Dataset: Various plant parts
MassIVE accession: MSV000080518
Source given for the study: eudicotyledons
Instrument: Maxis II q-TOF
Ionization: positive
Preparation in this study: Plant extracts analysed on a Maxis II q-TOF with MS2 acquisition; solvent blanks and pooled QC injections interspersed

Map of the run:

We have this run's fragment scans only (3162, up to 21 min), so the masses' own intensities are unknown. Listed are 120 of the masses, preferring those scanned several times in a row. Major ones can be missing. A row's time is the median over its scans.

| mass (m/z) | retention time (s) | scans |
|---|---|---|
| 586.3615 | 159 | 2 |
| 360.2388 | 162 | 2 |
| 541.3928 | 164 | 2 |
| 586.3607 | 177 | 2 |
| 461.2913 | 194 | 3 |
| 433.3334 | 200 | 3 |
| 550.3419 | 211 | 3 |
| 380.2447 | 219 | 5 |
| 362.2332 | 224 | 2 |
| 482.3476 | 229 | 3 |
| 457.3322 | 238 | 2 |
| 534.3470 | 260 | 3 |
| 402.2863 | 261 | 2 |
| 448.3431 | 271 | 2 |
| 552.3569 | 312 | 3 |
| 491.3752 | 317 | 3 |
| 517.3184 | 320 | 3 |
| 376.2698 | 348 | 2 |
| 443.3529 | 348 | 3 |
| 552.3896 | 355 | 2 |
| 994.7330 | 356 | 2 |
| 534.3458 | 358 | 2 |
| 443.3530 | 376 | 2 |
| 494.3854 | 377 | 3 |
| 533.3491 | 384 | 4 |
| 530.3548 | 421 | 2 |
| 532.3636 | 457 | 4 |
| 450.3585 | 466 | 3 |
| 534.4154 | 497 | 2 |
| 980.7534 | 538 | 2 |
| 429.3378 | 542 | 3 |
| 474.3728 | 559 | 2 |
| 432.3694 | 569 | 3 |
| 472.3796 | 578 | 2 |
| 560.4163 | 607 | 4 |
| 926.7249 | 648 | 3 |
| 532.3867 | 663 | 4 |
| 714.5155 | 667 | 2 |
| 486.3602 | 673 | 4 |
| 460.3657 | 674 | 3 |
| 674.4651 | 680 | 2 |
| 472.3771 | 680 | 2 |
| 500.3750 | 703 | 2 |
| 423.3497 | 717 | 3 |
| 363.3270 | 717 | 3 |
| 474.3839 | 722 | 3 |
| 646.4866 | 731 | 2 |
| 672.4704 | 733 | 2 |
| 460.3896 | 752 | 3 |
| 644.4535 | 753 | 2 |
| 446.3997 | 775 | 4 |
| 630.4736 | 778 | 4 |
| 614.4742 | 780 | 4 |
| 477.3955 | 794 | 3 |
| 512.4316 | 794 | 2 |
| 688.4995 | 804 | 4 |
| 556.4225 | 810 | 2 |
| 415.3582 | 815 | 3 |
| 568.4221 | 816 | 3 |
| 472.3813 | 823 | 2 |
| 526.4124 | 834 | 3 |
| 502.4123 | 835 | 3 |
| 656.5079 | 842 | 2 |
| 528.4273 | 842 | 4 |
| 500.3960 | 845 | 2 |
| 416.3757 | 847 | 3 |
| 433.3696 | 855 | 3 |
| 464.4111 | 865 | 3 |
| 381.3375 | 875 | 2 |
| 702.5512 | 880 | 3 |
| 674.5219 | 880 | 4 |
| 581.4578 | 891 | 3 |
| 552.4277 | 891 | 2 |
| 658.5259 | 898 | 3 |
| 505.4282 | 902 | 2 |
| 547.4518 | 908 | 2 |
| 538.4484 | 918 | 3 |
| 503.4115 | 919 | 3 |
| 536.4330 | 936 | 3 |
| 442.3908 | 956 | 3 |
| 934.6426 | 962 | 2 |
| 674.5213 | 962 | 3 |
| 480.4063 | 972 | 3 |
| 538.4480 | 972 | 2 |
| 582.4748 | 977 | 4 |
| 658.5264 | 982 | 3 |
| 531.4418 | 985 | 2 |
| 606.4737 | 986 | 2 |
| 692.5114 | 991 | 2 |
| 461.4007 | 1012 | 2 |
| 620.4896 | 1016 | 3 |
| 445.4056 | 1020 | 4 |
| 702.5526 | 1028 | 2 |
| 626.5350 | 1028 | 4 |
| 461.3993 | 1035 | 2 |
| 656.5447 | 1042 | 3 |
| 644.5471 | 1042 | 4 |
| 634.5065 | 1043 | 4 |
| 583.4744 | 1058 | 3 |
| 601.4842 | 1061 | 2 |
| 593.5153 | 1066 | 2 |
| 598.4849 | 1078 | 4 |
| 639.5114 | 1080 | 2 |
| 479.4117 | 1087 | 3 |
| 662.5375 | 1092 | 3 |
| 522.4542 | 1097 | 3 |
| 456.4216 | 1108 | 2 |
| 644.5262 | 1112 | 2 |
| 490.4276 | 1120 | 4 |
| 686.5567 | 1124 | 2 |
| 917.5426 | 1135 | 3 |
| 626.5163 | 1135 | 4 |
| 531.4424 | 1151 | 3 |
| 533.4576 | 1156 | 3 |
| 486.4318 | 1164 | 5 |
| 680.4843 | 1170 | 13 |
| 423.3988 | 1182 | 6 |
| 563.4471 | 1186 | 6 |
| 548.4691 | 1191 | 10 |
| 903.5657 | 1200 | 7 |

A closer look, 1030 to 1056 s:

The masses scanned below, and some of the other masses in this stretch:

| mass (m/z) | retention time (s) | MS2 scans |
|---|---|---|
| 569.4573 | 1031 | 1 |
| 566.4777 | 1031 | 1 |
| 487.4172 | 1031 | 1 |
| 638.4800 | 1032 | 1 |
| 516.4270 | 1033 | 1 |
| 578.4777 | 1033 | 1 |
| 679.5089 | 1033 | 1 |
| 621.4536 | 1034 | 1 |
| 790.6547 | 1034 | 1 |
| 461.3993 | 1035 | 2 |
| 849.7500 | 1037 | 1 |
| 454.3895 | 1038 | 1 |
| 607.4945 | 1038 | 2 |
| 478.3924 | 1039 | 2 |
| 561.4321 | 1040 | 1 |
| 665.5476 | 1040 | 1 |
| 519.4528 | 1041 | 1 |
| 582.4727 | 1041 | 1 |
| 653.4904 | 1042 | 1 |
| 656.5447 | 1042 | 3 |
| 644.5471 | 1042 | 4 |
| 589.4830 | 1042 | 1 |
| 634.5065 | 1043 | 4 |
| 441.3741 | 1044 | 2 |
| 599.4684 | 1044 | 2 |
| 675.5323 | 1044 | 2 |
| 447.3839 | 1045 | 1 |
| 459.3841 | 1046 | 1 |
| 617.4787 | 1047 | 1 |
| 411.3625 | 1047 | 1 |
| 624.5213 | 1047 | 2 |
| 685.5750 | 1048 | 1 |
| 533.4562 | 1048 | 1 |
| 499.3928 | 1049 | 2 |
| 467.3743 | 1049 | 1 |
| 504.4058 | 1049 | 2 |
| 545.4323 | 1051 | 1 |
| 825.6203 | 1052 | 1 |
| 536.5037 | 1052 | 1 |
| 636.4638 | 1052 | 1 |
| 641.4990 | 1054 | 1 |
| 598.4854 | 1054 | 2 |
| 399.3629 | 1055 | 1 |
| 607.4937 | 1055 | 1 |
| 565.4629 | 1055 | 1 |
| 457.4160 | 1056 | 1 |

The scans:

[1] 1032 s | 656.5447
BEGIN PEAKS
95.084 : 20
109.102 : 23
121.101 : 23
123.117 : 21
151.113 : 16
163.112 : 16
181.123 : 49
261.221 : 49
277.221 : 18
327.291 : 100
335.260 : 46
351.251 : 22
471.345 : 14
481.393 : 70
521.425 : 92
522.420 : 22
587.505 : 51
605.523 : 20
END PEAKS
Composition C38H74NO7+; not identified further. Confidence 0.94.
Peak formulas, by exact mass: 481.393 C29H53O5+ (loss of C9H21NO2); 335.260 C21H35O3+; 327.291 C20H39O3+; 261.221 C18H29O+; 181.123 C11H17O2+; 163.112 C11H15O+; 151.113 C10H15O+; 109.102 C8H13+

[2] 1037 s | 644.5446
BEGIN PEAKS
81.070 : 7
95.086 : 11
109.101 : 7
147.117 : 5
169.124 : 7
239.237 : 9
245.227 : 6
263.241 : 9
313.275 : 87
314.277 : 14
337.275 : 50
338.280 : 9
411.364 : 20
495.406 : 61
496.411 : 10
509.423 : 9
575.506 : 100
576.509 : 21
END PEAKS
Best ion formula, uncertain: C37H74NO7+.

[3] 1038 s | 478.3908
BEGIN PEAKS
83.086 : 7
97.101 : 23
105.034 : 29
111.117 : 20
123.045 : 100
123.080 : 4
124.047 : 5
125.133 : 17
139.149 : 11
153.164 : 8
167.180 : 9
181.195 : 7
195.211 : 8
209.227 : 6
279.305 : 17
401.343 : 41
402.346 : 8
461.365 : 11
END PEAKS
C29H52NO4+; most likely C29H48O4 as [M+NH4]+. No structure assigned. Confidence 0.98.
Peak formulas, by exact mass: 461.365 C29H49O4+ (loss of NH3); 401.343 C27H45O2+ (loss of C2H7NO2); 279.305 C20H39+ (loss of C9H13NO4); 209.227 C15H29+; 195.211 C14H27+; 181.195 C13H25+; 167.180 C12H23+; 153.164 C11H21+; 139.149 C10H19+; 125.133 C9H17+; 123.080 C8H11O+; 123.045 C7H7O2+; 111.117 C8H15+; 105.034 C7H5O+; 97.101 C7H13+; 83.086 C6H11+

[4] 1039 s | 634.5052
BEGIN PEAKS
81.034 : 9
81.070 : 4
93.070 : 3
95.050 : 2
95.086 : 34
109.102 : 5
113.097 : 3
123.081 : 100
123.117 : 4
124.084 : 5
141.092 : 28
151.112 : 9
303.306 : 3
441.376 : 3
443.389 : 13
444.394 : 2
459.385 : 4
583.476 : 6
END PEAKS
C38H68NO6+; most likely C38H64O6 as [M+NH4]+. No structure assigned. Confidence 0.94.
Peak formulas, by exact mass: 443.389 C30H51O2+ (loss of C8H17NO4); 151.112 C10H15O+; 141.092 C8H13O2+; 123.081 C8H11O+; 109.102 C8H13+; 95.086 C7H11+; 81.070 C6H9+; 81.034 C5H5O+

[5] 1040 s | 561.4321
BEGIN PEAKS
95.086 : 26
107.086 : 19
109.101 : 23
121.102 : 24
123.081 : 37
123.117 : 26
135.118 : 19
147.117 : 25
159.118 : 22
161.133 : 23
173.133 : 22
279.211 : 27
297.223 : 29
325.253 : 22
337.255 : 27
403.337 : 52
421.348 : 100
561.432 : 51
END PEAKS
Low-mass fragments fit 173.133 C13H17+, 109.101 C8H13+, 107.086 C8H11+, 95.086 C7H11+. Candidate ion formulas, none certain: C38H57O3+ 0.47. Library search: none.

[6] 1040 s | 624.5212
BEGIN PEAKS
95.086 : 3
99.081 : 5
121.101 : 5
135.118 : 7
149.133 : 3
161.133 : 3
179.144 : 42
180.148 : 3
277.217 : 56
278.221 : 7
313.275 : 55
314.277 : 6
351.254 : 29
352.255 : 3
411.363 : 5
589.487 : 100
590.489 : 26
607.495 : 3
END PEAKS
C37H70NO6+; most likely C37H66O6 as [M+NH4]+. No structure assigned. Confidence 1.00.
Peak formulas, by exact mass: 589.487 C37H65O5+ (loss of H2O + NH3); 351.254 C21H35O4+; 313.275 C19H37O3+; 277.217 C18H29O2+; 179.144 C12H19O+; 99.081 C6H11O+

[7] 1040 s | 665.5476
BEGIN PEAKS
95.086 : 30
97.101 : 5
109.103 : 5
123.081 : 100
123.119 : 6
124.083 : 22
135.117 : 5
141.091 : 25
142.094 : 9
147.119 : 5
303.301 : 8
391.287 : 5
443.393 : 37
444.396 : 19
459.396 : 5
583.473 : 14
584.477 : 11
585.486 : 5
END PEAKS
Best ion formula, uncertain: C39H73N2O6+. Confidence 0.57.
Peak formulas, by exact mass: 459.396 C29H51N2O2+; 443.393 C30H51O2+; 391.287 C24H39O4+; 303.301 C17H39N2O2+; 141.091 C8H13O2+; 123.081 C8H11O+; 97.101 C7H13+; 95.086 C7H11+
Possible structures (probability): CCCCCCC=CCOC(=O)C=CCCCCCN(CCCCCCCC(=O)OCC=CCCCCCC)C(=O)OC(C)(C)C as [M+NH4]+ (0.10); CCCCCCC=CCOC(=O)CCCCCCCN(CCCCCCCC(=O)OCC=CCCCCCC)C(=O)COCN(C)C as [M+H]+ (0.05); not listed (0.85)

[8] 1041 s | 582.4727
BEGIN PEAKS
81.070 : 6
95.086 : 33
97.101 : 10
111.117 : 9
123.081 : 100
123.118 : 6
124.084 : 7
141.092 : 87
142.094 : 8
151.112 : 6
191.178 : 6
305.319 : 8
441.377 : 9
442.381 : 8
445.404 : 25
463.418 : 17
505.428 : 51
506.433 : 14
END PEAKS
Best ion formula, uncertain: C34H64NO6+. Confidence 0.57.
Peak formulas, by exact mass: 505.428 C32H57O4+ (loss of C2H7NO2); 463.418 C30H55O3+ (loss of C4H9NO3); 445.404 C30H53O2+ (loss of C4H11NO4); 151.112 C10H15O+; 141.092 C8H13O2+; 123.081 C8H11O+; 111.117 C8H15+; 97.101 C7H13+; 95.086 C7H11+; 81.070 C6H9+

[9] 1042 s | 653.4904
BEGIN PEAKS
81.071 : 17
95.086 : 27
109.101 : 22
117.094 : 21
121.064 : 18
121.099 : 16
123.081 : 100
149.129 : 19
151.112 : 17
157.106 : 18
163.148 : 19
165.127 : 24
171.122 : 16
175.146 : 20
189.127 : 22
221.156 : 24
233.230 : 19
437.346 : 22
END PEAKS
Low-mass fragments fit 109.101 C8H13+, 95.086 C7H11+, 81.071 C6H9+. No formula scored well. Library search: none.

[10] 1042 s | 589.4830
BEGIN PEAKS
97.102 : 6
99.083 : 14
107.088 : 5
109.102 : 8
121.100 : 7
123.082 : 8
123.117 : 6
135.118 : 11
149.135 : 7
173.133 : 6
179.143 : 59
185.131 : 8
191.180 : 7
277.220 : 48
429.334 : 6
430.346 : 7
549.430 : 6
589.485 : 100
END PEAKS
Elutes with scan 6, and the two masses fit one molecule, C37H66O6, as [M+NH4]+ there and [M+H-H2O]+ here. Going by this scan only: Low-mass fragments fit 173.133 C13H17+, 109.102 C8H13+, 97.102 C7H13+. No formula scored well. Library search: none.

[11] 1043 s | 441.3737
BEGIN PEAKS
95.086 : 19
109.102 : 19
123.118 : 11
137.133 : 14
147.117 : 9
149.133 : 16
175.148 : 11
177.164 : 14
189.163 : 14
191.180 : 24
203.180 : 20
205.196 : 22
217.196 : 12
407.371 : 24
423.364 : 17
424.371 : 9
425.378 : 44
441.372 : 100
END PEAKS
Composition C30H49O2+; not identified further. Confidence 1.00.
Peak formulas, by exact mass: 441.372 C30H49O2+ (precursor); 424.371 C30H48O+•; 423.364 C30H47O+ (loss of H2O); 217.196 C16H25+; 205.196 C15H25+; 203.180 C15H23+; 191.180 C14H23+; 189.163 C14H21+; 177.164 C13H21+; 137.133 C10H17+; 109.102 C8H13+; 95.086 C7H11+

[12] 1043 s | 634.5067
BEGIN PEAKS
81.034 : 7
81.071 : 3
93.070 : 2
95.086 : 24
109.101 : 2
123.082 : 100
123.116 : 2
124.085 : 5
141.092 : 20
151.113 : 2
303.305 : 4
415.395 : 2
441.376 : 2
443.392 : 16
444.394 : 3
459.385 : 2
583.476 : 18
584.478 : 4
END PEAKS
C38H68NO6+; most likely C38H64O6 as [M+NH4]+. No structure assigned. Confidence 0.94.
Peak formulas, by exact mass: 443.392 C30H51O2+ (loss of C8H17NO4); 141.092 C8H13O2+; 123.082 C8H11O+; 95.086 C7H11+; 81.034 C5H5O+

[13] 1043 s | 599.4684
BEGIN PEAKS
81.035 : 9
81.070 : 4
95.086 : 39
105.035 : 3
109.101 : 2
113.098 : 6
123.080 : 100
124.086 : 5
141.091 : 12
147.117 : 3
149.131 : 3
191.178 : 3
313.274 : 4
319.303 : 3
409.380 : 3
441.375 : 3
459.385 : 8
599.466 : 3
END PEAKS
Composition C38H63O5+; not identified further. Confidence 0.98.
Peak formulas, by exact mass: 599.466 C38H63O5+ (precursor); 459.385 C30H51O3+ (loss of C8H12O2); 141.091 C8H13O2+; 123.080 C8H11O+; 95.086 C7H11+; 81.035 C5H5O+

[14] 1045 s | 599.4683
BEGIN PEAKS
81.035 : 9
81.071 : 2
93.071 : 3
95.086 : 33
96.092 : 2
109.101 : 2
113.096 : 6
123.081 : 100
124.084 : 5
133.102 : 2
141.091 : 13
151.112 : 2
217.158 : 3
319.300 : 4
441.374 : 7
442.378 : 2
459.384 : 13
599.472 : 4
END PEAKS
Composition C38H63O5+; not identified further. Confidence 0.98.
Peak formulas, by exact mass: 599.472 C38H63O5+ (precursor); 459.384 C30H51O3+ (loss of C8H12O2); 441.374 C30H49O2+ (loss of C8H14O3); 141.091 C8H13O2+; 123.081 C8H11O+; 113.096 C7H13O+; 95.086 C7H11+; 81.035 C5H5O+

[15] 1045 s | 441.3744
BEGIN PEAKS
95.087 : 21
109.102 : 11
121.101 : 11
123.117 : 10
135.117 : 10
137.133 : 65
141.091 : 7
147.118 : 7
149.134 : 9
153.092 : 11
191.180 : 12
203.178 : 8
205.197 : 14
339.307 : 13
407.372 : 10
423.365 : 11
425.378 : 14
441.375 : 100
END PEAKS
Composition C30H49O2+; not identified further. Confidence 1.00.
Peak formulas, by exact mass: 441.375 C30H49O2+ (precursor); 423.365 C30H47O+ (loss of H2O); 339.307 C25H39+ (loss of C5H10O2); 205.197 C15H25+; 191.180 C14H23+; 153.092 C9H13O2+; 141.091 C8H13O2+; 137.133 C10H17+; 109.102 C8H13+; 95.087 C7H11+

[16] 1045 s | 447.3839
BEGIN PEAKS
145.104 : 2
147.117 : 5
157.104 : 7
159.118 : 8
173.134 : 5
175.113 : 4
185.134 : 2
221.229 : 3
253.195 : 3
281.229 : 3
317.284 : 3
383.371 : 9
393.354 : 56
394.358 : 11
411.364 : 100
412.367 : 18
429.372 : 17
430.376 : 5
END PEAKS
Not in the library, but it fragments like cholestan-6-oxo-3,5-diol (LMST01010126) (CC(C)CCCC(C)C1CCC2C3CC(=O)C4(O)CC(O)CCC4(C)C3CCC12C) offset by +28.0313 = +C2H4. Ion C29H51O3+, neutral C29H50O3. The link is tentative.
Peak formulas, by exact mass: 429.372 C29H49O2+ (loss of H2O); 411.364 C29H47O+ (loss of 2 H2O); 393.354 C29H45+ (loss of 3 H2O); 383.371 C28H47+ (loss of CH2O2 + H2O); 221.229 C16H29+; 185.134 C14H17+; 175.113 C12H15O+; 173.134 C13H17+

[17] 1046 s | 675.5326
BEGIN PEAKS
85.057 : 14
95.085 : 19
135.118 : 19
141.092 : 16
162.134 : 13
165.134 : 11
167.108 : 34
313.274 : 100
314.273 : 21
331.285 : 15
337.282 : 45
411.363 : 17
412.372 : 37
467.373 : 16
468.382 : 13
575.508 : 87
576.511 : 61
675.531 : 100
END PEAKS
Low-mass fragments fit 141.092 C8H13O2+. No formula scored well. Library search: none.

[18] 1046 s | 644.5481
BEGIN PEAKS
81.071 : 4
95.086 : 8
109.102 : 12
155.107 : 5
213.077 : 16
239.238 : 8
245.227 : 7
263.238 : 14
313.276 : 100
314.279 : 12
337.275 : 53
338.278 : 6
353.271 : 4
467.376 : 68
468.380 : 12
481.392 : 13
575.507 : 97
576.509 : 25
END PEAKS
Best ion formula, uncertain: C37H74NO7+.

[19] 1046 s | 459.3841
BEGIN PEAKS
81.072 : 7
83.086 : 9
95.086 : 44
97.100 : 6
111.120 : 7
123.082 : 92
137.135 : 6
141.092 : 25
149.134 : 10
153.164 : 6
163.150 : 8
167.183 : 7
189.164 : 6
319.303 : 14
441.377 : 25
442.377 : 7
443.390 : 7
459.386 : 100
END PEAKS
Composition C30H51O3+; not identified further. Confidence 1.00.
Peak formulas, by exact mass: 459.386 C30H51O3+ (precursor); 441.377 C30H49O2+ (loss of H2O); 189.164 C14H21+; 153.164 C11H21+; 141.092 C8H13O2+; 123.082 C8H11O+; 95.086 C7H11+; 83.086 C6H11+

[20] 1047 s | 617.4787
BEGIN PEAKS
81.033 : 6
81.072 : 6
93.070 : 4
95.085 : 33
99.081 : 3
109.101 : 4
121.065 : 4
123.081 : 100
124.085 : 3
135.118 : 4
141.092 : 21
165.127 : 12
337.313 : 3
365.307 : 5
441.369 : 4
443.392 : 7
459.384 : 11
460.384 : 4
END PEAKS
Appears at about the same time as scan 4, and the two masses fit one molecule, C38H64O6, as [M+NH4]+ there and [M+H]+ here. That would make the ion C38H65O6+.
Peak formulas, by exact mass: 459.384 C30H51O3+ (loss of C8H14O3); 443.392 C30H51O2+ (loss of C8H14O4); 365.307 C23H41O3+; 141.092 C8H13O2+; 123.081 C8H11O+; 121.065 C8H9O+; 109.101 C8H13+; 95.085 C7H11+; 93.070 C7H9+; 81.033 C5H5O+

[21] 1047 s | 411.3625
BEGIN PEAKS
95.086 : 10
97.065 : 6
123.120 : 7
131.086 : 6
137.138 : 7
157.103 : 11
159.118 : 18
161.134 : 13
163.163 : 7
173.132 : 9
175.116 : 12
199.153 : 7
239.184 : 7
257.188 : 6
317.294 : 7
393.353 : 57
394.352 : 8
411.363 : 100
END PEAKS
C29H47O+; most likely C29H46O as [M+H]+. No structure assigned. This scan alone may not settle the call. Confidence 0.77.
Peak formulas, by exact mass: 411.363 C29H47O+ (precursor); 393.353 C29H45+ (loss of H2O); 173.132 C13H17+; 131.086 C10H11+; 97.065 C6H9O+; 95.086 C7H11+
Possible structures for C29H46O [M+H]+ (probability): CC1CCC2(C)CCC3(C)C(=CCC4C5(C)CCC(=O)C(C)C5CCC43C)C2C1C (0.16); CC1(C)CCC2(C)CCC3(C)C4=CCC5C(C)(C)C(=O)CCC5(C)C4CCC3C2C1 (0.05); CC1C(=O)CCC2C3=CCC4(C)C5CC(C)(C)CCC5(C)CCC4(C)C3CCC12C (0.04); not listed (0.75)

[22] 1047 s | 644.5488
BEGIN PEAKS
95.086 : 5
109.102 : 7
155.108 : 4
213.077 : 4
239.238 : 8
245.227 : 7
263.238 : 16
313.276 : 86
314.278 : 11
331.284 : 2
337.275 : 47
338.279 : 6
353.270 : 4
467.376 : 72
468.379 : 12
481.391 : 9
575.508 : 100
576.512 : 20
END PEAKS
Best ion formula, uncertain: C37H74NO7+.

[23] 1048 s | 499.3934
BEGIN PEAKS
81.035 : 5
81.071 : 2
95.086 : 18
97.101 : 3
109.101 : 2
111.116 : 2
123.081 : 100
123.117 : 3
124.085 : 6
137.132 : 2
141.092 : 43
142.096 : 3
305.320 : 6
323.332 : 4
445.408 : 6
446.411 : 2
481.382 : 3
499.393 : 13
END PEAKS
Low-mass fragments fit 95.086 C7H11+. Candidate ion formulas, none certain: C31H51N2O3+ 0.32. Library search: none.

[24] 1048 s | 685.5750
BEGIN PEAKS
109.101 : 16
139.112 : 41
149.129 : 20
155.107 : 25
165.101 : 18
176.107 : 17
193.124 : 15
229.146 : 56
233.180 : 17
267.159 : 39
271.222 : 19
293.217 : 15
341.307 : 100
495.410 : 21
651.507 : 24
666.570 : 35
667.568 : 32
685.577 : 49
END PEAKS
Neutral losses: H2O to 667.568. Low-mass fragments fit 109.101 C8H13+. No formula scored well. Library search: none.

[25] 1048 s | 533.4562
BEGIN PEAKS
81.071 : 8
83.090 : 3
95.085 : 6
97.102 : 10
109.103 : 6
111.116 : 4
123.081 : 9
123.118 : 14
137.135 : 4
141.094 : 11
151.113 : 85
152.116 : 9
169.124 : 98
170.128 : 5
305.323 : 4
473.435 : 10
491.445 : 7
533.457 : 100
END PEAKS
Best ion formula, uncertain: C34H61O4+. Confidence 0.72.
Peak formulas, by exact mass: 533.457 C34H61O4+ (precursor); 491.445 C32H59O3+ (loss of C2H2O); 473.435 C32H57O2+ (loss of C2H4O2); 169.124 C10H17O2+; 151.113 C10H15O+; 123.081 C8H11O+; 109.103 C8H13+; 97.102 C7H13+; 95.085 C7H11+; 81.071 C6H9+

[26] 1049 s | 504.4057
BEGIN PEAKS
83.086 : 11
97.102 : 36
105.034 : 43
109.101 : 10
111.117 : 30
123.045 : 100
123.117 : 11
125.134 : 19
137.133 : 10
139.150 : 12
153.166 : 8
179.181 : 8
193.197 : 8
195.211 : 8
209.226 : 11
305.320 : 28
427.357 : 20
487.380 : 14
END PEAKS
C31H54NO4+; most likely C31H50O4 as [M+NH4]+. No structure assigned. Confidence 0.98.
Peak formulas, by exact mass: 487.380 C31H51O4+ (loss of NH3); 427.357 C29H47O2+ (loss of C2H7NO2); 305.320 C22H41+ (loss of C9H13NO4); 209.226 C15H29+; 195.211 C14H27+; 193.197 C14H25+; 179.181 C13H23+; 139.150 C10H19+; 137.133 C10H17+; 125.134 C9H17+; 123.045 C7H7O2+; 111.117 C8H15+; 109.101 C8H13+; 105.034 C7H5O+; 97.102 C7H13+; 83.086 C6H11+

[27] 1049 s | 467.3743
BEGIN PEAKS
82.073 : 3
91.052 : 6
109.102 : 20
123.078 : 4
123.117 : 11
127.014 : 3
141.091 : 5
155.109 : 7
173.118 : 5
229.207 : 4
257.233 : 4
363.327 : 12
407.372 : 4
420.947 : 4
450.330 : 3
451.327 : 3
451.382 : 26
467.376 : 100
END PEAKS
Candidate ion formulas, none certain: C28H51O5+ 0.61. The first would be C28H50O5 as [M+H]+. If C28H51O5+: assigned product ions: 363.327 C24H43O2+, 173.118 C9H17O3+, 141.091 C8H13O2+, 109.102 C8H13+. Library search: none.

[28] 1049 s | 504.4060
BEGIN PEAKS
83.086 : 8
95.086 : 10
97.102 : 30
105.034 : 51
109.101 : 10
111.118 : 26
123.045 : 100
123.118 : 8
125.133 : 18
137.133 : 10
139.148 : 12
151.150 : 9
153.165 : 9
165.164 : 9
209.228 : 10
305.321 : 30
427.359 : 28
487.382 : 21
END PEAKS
C31H54NO4+; most likely C31H50O4 as [M+NH4]+. No structure assigned. Confidence 0.98.
Peak formulas, by exact mass: 487.382 C31H51O4+ (loss of NH3); 427.359 C29H47O2+ (loss of C2H7NO2); 305.321 C22H41+ (loss of C9H13NO4); 209.228 C15H29+; 165.164 C12H21+; 153.165 C11H21+; 151.150 C11H19+; 139.148 C10H19+; 137.133 C10H17+; 125.133 C9H17+; 123.045 C7H7O2+; 111.118 C8H15+; 109.101 C8H13+; 105.034 C7H5O+; 97.102 C7H13+; 95.086 C7H11+; 83.086 C6H11+

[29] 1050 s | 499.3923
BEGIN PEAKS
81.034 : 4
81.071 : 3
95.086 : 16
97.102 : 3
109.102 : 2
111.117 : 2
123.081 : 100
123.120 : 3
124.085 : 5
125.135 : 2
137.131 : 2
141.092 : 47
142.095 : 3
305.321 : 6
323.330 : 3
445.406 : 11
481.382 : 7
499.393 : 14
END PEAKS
Candidate ion formulas, none certain: C31H51N2O3+ 0.57. The first would be C31H50N2O3 as [M+H]+. If C31H51N2O3+: fragment formulas: 481.382 C31H49N2O2+, 305.321 C22H41+, 141.092 C8H13O2+, 123.081 C8H11O+, 95.086 C7H11+. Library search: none.

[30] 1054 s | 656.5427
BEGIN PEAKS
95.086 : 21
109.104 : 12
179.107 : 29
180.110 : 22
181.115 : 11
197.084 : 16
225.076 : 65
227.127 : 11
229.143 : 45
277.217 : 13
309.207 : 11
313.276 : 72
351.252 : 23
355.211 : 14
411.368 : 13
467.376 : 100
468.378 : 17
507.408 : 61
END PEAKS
Best ion formula, uncertain: C38H74NO7+.
Peak formulas, by exact mass: 467.376 C28H51O5+ (loss of C10H23NO2); 355.211 C19H31O6+; 351.252 C21H35O4+; 313.276 C19H37O3+; 309.207 C18H29O4+; 277.217 C18H29O2+; 229.143 C12H21O4+; 227.127 C12H19O4+; 225.076 C11H13O5+; 197.084 C13H11NO+•; 179.107 C11H15O2+; 95.086 C7H11+

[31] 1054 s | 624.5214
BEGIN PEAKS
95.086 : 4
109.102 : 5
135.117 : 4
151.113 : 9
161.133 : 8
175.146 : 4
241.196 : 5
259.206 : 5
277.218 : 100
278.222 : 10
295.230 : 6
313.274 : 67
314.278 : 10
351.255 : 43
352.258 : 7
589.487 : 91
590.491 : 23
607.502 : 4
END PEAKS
C37H70NO6+; most likely C37H66O6 as [M+NH4]+. No structure assigned. Confidence 0.99.
Peak formulas, by exact mass: 589.487 C37H65O5+ (loss of H2O + NH3); 351.255 C21H35O4+; 313.274 C19H37O3+; 295.230 C18H31O3+; 277.218 C18H29O2+; 259.206 C18H27O+; 241.196 C18H25+; 109.102 C8H13+

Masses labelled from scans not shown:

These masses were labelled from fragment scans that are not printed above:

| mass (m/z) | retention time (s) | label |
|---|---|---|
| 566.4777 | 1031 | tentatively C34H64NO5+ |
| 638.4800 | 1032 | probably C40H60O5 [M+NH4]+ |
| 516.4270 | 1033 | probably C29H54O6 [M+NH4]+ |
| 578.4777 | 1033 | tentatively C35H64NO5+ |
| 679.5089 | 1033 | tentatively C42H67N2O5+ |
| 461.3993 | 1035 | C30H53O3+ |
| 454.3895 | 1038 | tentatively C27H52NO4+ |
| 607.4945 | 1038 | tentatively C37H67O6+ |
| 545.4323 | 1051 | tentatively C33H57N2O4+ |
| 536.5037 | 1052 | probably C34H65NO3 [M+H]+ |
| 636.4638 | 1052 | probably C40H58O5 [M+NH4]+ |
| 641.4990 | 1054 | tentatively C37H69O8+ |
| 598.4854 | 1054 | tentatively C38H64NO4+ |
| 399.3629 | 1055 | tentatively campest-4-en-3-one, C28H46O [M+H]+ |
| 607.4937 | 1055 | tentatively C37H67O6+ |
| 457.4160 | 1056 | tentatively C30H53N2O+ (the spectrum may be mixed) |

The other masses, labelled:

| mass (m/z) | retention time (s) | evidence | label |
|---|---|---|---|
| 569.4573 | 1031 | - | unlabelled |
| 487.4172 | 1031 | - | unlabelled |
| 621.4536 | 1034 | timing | probably [M+H]+ of the molecule that gives 638.4800 (C40H60O5) |
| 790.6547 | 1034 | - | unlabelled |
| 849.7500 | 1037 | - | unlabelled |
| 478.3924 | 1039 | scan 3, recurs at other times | probably C29H48O4 [M+NH4]+ (perhaps background, or a peak's tail) |
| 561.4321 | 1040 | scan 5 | unlabelled |
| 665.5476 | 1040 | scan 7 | tentatively C39H73N2O6+ |
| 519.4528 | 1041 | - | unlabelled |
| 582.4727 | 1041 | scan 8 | tentatively C34H64NO6+ |
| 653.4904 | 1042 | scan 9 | unlabelled |
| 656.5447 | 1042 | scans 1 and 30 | C38H74NO7+ |
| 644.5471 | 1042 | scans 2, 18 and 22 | tentatively C37H74NO7+ |
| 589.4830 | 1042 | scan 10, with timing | probably [M+H-H2O]+ of the molecule that gives 624.5213 (C37H66O6) |
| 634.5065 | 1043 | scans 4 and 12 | probably C38H64O6 [M+NH4]+ |
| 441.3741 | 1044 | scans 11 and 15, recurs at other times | C30H49O2+ (perhaps background, or a peak's tail) |
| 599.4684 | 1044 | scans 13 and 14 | C38H63O5+ |
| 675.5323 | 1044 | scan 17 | unlabelled |
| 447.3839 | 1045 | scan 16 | C29H51O3+ |
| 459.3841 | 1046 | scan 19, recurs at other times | C30H51O3+ (perhaps background, or a peak's tail) |
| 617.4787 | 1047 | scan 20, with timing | probably [M+H]+ of the molecule that gives 634.5065 (C38H64O6) |
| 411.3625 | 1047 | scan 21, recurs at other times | probably C29H46O [M+H]+ (perhaps background, or a peak's tail) |
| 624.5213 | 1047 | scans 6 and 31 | probably C37H66O6 [M+NH4]+ |
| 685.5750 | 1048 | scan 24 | unlabelled |
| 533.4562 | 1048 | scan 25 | tentatively C34H61O4+ |
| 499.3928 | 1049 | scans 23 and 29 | unlabelled |
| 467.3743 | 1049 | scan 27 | unlabelled |
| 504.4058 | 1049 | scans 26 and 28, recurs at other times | probably C31H50O4 [M+NH4]+ (perhaps background, or a peak's tail) |
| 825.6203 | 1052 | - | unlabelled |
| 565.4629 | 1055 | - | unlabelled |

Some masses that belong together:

- At 1032 s, 2 masses probably come from one molecule, C40H60O5: 638.4800 [M+NH4]+ and 621.4536 [M+H]+.
- At 1043 s, 2 masses probably come from one molecule, C38H64O6: 634.5065 [M+NH4]+ and 617.4787 [M+H]+.
- At 1047 s, 2 masses probably come from one molecule, C37H66O6: 624.5213 [M+NH4]+ and 589.4830 [M+H-H2O]+.